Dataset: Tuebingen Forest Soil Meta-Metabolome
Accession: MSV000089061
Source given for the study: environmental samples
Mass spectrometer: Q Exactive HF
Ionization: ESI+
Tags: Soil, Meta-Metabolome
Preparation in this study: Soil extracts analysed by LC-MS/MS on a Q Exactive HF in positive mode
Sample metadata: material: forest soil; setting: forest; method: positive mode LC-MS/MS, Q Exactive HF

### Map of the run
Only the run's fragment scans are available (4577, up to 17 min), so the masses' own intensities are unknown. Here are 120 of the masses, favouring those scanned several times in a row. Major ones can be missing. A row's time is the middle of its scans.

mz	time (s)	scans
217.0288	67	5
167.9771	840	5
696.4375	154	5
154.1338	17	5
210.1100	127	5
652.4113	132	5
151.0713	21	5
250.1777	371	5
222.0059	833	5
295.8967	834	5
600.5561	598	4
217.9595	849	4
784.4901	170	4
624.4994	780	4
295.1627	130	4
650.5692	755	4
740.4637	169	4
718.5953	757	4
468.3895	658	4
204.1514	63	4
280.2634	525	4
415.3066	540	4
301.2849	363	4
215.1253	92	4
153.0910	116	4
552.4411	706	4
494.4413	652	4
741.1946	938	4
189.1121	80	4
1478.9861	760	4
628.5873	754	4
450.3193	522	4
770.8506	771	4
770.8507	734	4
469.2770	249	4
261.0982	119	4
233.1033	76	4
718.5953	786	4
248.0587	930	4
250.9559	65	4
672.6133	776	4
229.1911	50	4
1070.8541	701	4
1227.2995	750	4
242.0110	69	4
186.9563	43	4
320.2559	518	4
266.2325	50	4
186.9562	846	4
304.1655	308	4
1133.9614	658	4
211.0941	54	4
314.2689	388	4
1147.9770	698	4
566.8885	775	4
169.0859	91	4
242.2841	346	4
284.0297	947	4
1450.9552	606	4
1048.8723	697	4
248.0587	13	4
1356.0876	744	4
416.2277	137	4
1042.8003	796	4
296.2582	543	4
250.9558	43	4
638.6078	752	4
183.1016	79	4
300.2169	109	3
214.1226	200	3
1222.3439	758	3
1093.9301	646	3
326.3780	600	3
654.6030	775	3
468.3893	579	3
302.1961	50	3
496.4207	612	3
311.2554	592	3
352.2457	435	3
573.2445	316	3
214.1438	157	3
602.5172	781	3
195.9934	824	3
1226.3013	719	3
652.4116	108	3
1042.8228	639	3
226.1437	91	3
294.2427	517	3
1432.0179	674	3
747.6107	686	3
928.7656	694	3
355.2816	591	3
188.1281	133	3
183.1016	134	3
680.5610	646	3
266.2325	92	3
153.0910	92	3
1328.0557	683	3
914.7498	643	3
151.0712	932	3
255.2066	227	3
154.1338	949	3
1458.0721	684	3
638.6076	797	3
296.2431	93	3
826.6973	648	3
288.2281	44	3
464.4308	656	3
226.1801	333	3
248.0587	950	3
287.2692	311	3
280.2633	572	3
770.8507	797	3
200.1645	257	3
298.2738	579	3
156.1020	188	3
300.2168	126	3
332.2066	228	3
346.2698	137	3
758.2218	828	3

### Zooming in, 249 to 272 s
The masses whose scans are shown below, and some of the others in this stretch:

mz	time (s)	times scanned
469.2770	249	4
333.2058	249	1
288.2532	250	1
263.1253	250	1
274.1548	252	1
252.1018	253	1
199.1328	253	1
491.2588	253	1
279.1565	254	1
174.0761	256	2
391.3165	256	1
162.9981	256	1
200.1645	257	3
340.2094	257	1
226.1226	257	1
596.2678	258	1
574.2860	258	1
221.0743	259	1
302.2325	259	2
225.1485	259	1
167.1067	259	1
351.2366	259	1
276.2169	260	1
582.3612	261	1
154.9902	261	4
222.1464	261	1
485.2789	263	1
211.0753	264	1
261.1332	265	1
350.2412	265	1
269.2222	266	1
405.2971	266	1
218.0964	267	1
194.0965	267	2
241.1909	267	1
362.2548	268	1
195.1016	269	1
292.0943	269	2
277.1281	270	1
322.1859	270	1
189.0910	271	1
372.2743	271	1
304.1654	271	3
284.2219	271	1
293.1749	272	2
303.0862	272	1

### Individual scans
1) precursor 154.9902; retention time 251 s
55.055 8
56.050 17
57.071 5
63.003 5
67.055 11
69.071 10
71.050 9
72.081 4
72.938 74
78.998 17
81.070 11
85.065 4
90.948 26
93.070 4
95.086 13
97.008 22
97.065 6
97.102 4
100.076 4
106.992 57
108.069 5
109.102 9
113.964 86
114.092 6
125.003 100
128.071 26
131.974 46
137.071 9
Likely iron adduct ion: FeC4H7N2O+. Estimated probability 0.90.

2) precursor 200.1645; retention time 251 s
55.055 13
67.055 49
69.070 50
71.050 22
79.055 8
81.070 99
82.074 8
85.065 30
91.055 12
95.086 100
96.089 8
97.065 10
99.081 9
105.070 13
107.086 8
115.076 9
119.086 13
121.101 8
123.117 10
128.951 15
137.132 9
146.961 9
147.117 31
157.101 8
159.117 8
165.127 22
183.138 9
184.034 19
Composition C11H22NO2+; not identified further. Estimated probability 0.99.
Annotated peaks:
  55.055: C4H7+
  67.055: C5H7+
  69.070: C5H9+
  71.050: C4H7O+
  79.055: C6H7+
  81.070: C6H9+
  85.065: C5H9O+
  91.055: C7H7+
  95.086: C7H11+
  97.065: C6H9O+
  99.081: C6H11O+
  105.070: C8H9+
  107.086: C8H11+
  115.076: C6H11O2+
  119.086: C9H11+
  121.101: C9H13+
  123.117: C9H15+
  137.132: C10H17+
  147.117: C11H15+
  165.127: C11H17O+
  183.138: C11H19O2+

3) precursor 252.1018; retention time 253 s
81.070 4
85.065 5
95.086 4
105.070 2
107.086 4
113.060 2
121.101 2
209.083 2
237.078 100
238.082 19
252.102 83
Composition C16H14NO2+; not identified further.

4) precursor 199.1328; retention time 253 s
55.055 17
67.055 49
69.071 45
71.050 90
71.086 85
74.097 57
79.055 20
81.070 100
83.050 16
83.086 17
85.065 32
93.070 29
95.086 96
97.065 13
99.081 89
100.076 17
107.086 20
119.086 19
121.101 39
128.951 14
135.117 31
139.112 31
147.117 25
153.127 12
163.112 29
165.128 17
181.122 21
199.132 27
Composition C11H19O3+; not identified further. Estimated probability 0.99.
Annotated peaks:
  55.055: C4H7+
  67.055: C5H7+
  69.071: C5H9+
  71.050: C4H7O+
  71.086: C5H11+
  79.055: C6H7+
  81.070: C6H9+
  83.050: C5H7O+
  83.086: C6H11+
  85.065: C5H9O+
  93.070: C7H9+
  95.086: C7H11+
  97.065: C6H9O+
  99.081: C6H11O+
  107.086: C8H11+
  119.086: C9H11+
  121.101: C9H13+
  135.117: C10H15+
  139.112: C9H15O+
  163.112: C11H15O+
  181.122: C11H17O2+
  199.132: C11H19O3+ precursor

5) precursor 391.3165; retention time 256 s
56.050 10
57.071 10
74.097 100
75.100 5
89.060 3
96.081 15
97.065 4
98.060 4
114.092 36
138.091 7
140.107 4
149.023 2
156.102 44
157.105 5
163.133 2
Low-mass fragments fit 114.092 C6H12NO+, 96.081 C6H10N+, 74.097 C4H12N+, 56.050 C3H6N+. No formula scored well. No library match.

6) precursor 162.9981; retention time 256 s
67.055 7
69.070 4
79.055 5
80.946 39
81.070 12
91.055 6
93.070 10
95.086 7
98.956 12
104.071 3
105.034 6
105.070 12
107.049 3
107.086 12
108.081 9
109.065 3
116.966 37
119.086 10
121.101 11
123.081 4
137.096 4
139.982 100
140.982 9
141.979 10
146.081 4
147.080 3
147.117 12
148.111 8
Likely inorganic or metal-containing ion. A better scan would help confirm this. Estimated probability 0.78.

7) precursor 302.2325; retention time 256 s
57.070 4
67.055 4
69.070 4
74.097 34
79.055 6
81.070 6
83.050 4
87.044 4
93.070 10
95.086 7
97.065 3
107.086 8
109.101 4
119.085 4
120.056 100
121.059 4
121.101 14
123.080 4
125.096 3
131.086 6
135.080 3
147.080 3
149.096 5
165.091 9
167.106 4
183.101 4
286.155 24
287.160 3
Composition C16H32NO4+; not identified further.

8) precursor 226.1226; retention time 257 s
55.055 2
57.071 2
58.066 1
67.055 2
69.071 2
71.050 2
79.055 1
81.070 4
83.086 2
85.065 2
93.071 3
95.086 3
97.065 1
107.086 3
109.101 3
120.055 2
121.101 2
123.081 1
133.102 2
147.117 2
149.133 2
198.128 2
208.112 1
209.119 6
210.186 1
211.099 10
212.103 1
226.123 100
Ion C15H16NO+, likely [M+H]+ of C15H15NO; structure open. Estimated probability 0.83.
Candidates for C15H15NO [M+H]+, with the chance of each:
  0.04 1,2,4-trimethyl-9H-carbazol-3-ol, Cc1c(O)c(C)c2c([nH]c3ccccc32)c1C
  0.03 1,4,9-trimethylcarbazol-3-ol, Cc1c(O)cc(C)c2c1c1ccccc1n2C
  0.03 3,4,6-trimethyl-9H-carbazol-1-ol, Cc1ccc2[nH]c3c(O)cc(C)c(C)c3c2c1
  0.90 not listed
Annotated peaks:
  55.055: C4H7+
  57.071: C4H9+
  58.066: C3H8N+
  67.055: C5H7+
  69.071: C5H9+
  71.050: C4H7O+
  79.055: C6H7+
  81.070: C6H9+
  83.086: C6H11+
  85.065: C5H9O+
  93.071: C7H9+
  95.086: C7H11+
  97.065: C6H9O+
  107.086: C8H11+
  121.101: C9H13+
  123.081: C8H11O+
  133.102: C10H13+
  198.128: C14H16N+
  208.112: C15H14N+
  211.099: C14H13NO+•
  226.123: C15H16NO+ precursor

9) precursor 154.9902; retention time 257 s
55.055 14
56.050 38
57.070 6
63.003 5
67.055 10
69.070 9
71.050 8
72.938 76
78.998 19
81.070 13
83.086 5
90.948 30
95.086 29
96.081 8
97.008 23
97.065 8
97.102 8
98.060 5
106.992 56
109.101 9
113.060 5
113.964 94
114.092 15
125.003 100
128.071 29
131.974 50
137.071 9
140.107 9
Likely iron adduct ion: FeC4H7N2O+. Estimated probability 0.90.

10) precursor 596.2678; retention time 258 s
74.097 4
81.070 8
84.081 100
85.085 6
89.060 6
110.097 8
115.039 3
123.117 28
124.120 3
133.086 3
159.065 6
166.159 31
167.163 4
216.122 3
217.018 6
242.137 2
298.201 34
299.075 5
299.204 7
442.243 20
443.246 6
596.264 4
Tentative composition C27H43NNaO12+. Another ion of the same compound would help confirm this. Estimated probability 0.76.
Annotated peaks:
  81.070: C6H9+
  84.081: C5H10N+
  89.060: C4H9O2+
  110.097: C7H12N+
  123.117: C9H15+
  159.065: C7H11O4+
  166.159: C11H20N+
  299.075: C11H16NaO8+
  442.243: C20H37NNaO8+
  596.264: C27H43NNaO12+ precursor

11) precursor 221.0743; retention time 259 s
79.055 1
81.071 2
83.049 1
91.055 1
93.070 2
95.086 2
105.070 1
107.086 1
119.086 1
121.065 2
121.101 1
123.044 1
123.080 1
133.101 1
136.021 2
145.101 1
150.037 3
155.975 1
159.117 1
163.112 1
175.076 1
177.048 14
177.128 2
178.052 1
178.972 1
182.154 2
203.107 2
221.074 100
Tentative composition C11H13N2OS+. Estimated probability 0.65.
Candidates for C11H12N2OS [M+H]+, with the chance of each:
  0.19 2-(4-Morpholinyl)benzothiazole, c1ccc2sc(N3CCOCC3)nc2c1
  0.11 1-(3-amino-4,6-dimethyl-2-thieno[2,3-b]pyridinyl)ethanone, CC(=O)c1sc2nc(C)cc(C)c2c1N
  0.70 not listed
Annotated peaks:
  79.055: C6H7+
  81.071: C6H9+
  83.049: C5H7O+
  91.055: C7H7+
  93.070: C7H9+
  95.086: C7H11+
  105.070: C8H9+
  107.086: C8H11+
  119.086: C9H11+
  121.065: C8H9O+
  121.101: C9H13+
  123.080: C8H11O+
  133.101: C10H13+
  136.021: C7H6NS+
  145.101: C11H13+
  150.037: C8H8NS+
  177.048: C9H9N2S+
  221.074: C11H13N2OS+ precursor

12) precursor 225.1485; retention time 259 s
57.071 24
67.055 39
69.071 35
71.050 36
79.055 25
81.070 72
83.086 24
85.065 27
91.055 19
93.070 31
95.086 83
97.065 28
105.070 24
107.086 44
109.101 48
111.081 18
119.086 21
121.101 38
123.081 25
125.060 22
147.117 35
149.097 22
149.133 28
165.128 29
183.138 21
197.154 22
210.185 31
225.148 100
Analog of Jasmonic acid (CCC=CCC1C(=O)CCC1CC(=O)O); mass difference +14.0157, +CH2. That gives C13H20O3 ([M+H]+). The scaffold is a hypothesis.
Annotated peaks:
  57.071: C4H9+
  67.055: C5H7+
  69.071: C5H9+
  71.050: C4H7O+
  79.055: C6H7+
  81.070: C6H9+
  83.086: C6H11+
  85.065: C5H9O+
  91.055: C7H7+
  93.070: C7H9+
  95.086: C7H11+
  97.065: C6H9O+
  105.070: C8H9+
  107.086: C8H11+
  109.101: C8H13+
  111.081: C7H11O+
  119.086: C9H11+
  121.101: C9H13+
  123.081: C8H11O+
  147.117: C11H15+
  165.128: C11H17O+
  225.148: C13H21O3+ precursor

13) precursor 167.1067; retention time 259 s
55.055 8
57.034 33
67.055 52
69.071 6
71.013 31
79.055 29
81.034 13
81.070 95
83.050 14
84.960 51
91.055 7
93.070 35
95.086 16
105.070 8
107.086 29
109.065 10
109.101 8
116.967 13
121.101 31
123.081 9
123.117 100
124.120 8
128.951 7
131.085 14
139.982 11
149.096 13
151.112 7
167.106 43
Composition C10H15O2+; not identified further. Estimated probability 1.00.
Annotated peaks:
  55.055: C4H7+
  57.034: C3H5O+
  67.055: C5H7+
  69.071: C5H9+
  71.013: C3H3O2+
  79.055: C6H7+
  81.034: C5H5O+
  81.070: C6H9+
  83.050: C5H7O+
  91.055: C7H7+
  93.070: C7H9+
  95.086: C7H11+
  105.070: C8H9+
  107.086: C8H11+
  109.065: C7H9O+
  109.101: C8H13+
  121.101: C9H13+
  123.081: C8H11O+
  123.117: C9H15+
  131.085: C10H11+
  149.096: C10H13O+
  167.106: C10H15O2+ precursor

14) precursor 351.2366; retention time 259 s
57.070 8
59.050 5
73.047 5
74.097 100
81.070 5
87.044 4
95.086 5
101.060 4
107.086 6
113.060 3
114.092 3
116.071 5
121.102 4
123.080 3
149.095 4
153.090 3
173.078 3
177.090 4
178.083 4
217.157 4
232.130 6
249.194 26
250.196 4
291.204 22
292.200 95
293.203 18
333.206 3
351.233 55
Low-mass fragments fit 116.071 C5H10NO2+, 107.086 C8H11+, 95.086 C7H11+, 81.070 C6H9+, 74.097 C4H12N+, 57.070 C4H9+. No formula scored well. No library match.

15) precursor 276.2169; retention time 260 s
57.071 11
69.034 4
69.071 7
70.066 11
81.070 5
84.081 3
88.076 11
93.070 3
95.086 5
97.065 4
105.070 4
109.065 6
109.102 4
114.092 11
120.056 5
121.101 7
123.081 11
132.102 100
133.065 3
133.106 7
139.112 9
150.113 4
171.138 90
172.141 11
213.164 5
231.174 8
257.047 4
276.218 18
Ion C14H30NO4+, likely [M+H]+ of C14H29NO4; structure open. Estimated probability 0.93.
Candidates for C14H29NO4 [M+H]+, with the chance of each:
  0.19 CCCCCCCC(=O)OCCN(CCO)CCO (in silico)
  0.81 not listed
Annotated peaks:
  57.071: C4H9+
  69.071: C5H9+
  70.066: C4H8N+
  81.070: C6H9+
  88.076: C4H10NO+
  95.086: C7H11+
  97.065: C6H9O+
  109.065: C7H9O+
  114.092: C6H12NO+
  121.101: C9H13+
  123.081: C8H11O+
  132.102: C6H14NO2+
  139.112: C9H15O+
  171.138: C10H19O2+
  276.218: C14H30NO4+ precursor

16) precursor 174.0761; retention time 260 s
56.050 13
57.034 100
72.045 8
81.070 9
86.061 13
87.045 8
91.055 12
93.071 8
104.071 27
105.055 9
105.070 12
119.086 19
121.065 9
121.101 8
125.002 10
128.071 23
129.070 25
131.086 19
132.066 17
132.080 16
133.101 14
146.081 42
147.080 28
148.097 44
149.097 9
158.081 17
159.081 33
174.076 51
Composition C7H12NO4+; not identified further.

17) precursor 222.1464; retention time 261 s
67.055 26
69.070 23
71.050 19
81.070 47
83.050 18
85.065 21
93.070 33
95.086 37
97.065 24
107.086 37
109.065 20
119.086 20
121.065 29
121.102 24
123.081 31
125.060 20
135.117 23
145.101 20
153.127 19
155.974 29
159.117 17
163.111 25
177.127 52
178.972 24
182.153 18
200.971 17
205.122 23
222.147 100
Tentative composition C11H21NNaO2+. Another ion of the same compound would help confirm this. Estimated probability 0.76.
Annotated peaks:
  67.055: C5H7+
  69.070: C5H9+
  71.050: C4H7O+
  81.070: C6H9+
  83.050: C5H7O+
  85.065: C5H9O+
  93.070: C7H9+
  95.086: C7H11+
  97.065: C6H9O+
  107.086: C8H11+
  109.065: C7H9O+
  119.086: C9H11+
  121.065: C8H9O+
  121.102: C9H13+
  123.081: C8H11O+
  125.060: C7H9O2+
  135.117: C10H15+
  145.101: C11H13+
  153.127: C10H17O+
  222.147: C11H21NNaO2+ precursor

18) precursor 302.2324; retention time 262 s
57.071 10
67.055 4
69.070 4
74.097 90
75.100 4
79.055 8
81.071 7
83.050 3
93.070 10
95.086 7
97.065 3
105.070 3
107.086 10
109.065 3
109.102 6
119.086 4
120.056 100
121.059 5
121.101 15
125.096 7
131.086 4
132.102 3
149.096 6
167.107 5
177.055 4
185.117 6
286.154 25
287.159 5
Composition C16H32NO4+; not identified further.

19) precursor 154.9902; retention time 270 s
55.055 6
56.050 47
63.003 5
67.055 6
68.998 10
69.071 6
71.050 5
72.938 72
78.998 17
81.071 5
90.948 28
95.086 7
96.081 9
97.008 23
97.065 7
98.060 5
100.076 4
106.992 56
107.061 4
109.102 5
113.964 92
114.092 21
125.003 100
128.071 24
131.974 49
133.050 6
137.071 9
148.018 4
Likely iron adduct ion: FeC4H7N2O+. Estimated probability 0.90.

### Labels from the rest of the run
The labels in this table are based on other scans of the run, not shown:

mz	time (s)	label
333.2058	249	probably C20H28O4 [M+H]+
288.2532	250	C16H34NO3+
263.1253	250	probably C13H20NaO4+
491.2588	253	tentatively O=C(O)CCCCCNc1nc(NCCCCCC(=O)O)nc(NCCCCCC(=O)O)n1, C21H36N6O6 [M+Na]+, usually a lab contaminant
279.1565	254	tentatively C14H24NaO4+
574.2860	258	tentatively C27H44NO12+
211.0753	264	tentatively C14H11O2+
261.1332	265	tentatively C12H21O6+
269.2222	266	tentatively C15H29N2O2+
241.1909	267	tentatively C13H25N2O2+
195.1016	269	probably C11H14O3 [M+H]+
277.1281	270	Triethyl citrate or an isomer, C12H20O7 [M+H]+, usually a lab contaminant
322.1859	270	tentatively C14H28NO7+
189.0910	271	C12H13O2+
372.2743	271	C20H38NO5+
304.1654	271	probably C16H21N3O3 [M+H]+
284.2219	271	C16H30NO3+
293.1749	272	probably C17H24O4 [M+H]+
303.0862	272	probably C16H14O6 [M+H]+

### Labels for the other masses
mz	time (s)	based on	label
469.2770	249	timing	probably [M+H]+ of the molecule that gives 491.2588 (C21H36N6O6), usually a lab contaminant
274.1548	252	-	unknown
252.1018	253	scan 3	probably C16H14NO2+
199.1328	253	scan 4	C11H19O3+
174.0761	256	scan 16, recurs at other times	probably C7H12NO4+ (perhaps background, or a peak's tail)
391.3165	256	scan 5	unknown
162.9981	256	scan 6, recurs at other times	probably an inorganic or metal-containing ion (perhaps background, or a peak's tail)
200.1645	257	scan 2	C11H22NO2+
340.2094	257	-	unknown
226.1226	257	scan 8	probably C15H15NO [M+H]+
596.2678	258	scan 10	tentatively C27H43NNaO12+
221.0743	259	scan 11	tentatively C11H13N2OS+
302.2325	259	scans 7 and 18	probably C16H32NO4+
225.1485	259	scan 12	probably C13H20O3 [M+H]+
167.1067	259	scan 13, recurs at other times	C10H15O2+ (perhaps background, or a peak's tail)
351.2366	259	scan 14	unknown
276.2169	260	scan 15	probably C14H29NO4 [M+H]+
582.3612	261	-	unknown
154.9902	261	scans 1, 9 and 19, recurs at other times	probably an iron adduct ion (perhaps background, or a peak's tail)
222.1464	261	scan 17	tentatively C11H21NNaO2+
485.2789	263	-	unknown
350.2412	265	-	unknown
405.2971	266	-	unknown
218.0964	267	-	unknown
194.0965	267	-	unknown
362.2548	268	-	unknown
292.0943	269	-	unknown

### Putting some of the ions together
- At 253 s, 2 masses probably come from one molecule, tentatively O=C(O)CCCCCNc1nc(NCCCCCC(=O)O)nc(NCCCCCC(=O)O)n1 (C21H36N6O6), usually a lab contaminant: 491.2588 [M+Na]+ and 469.2770 [M+H]+.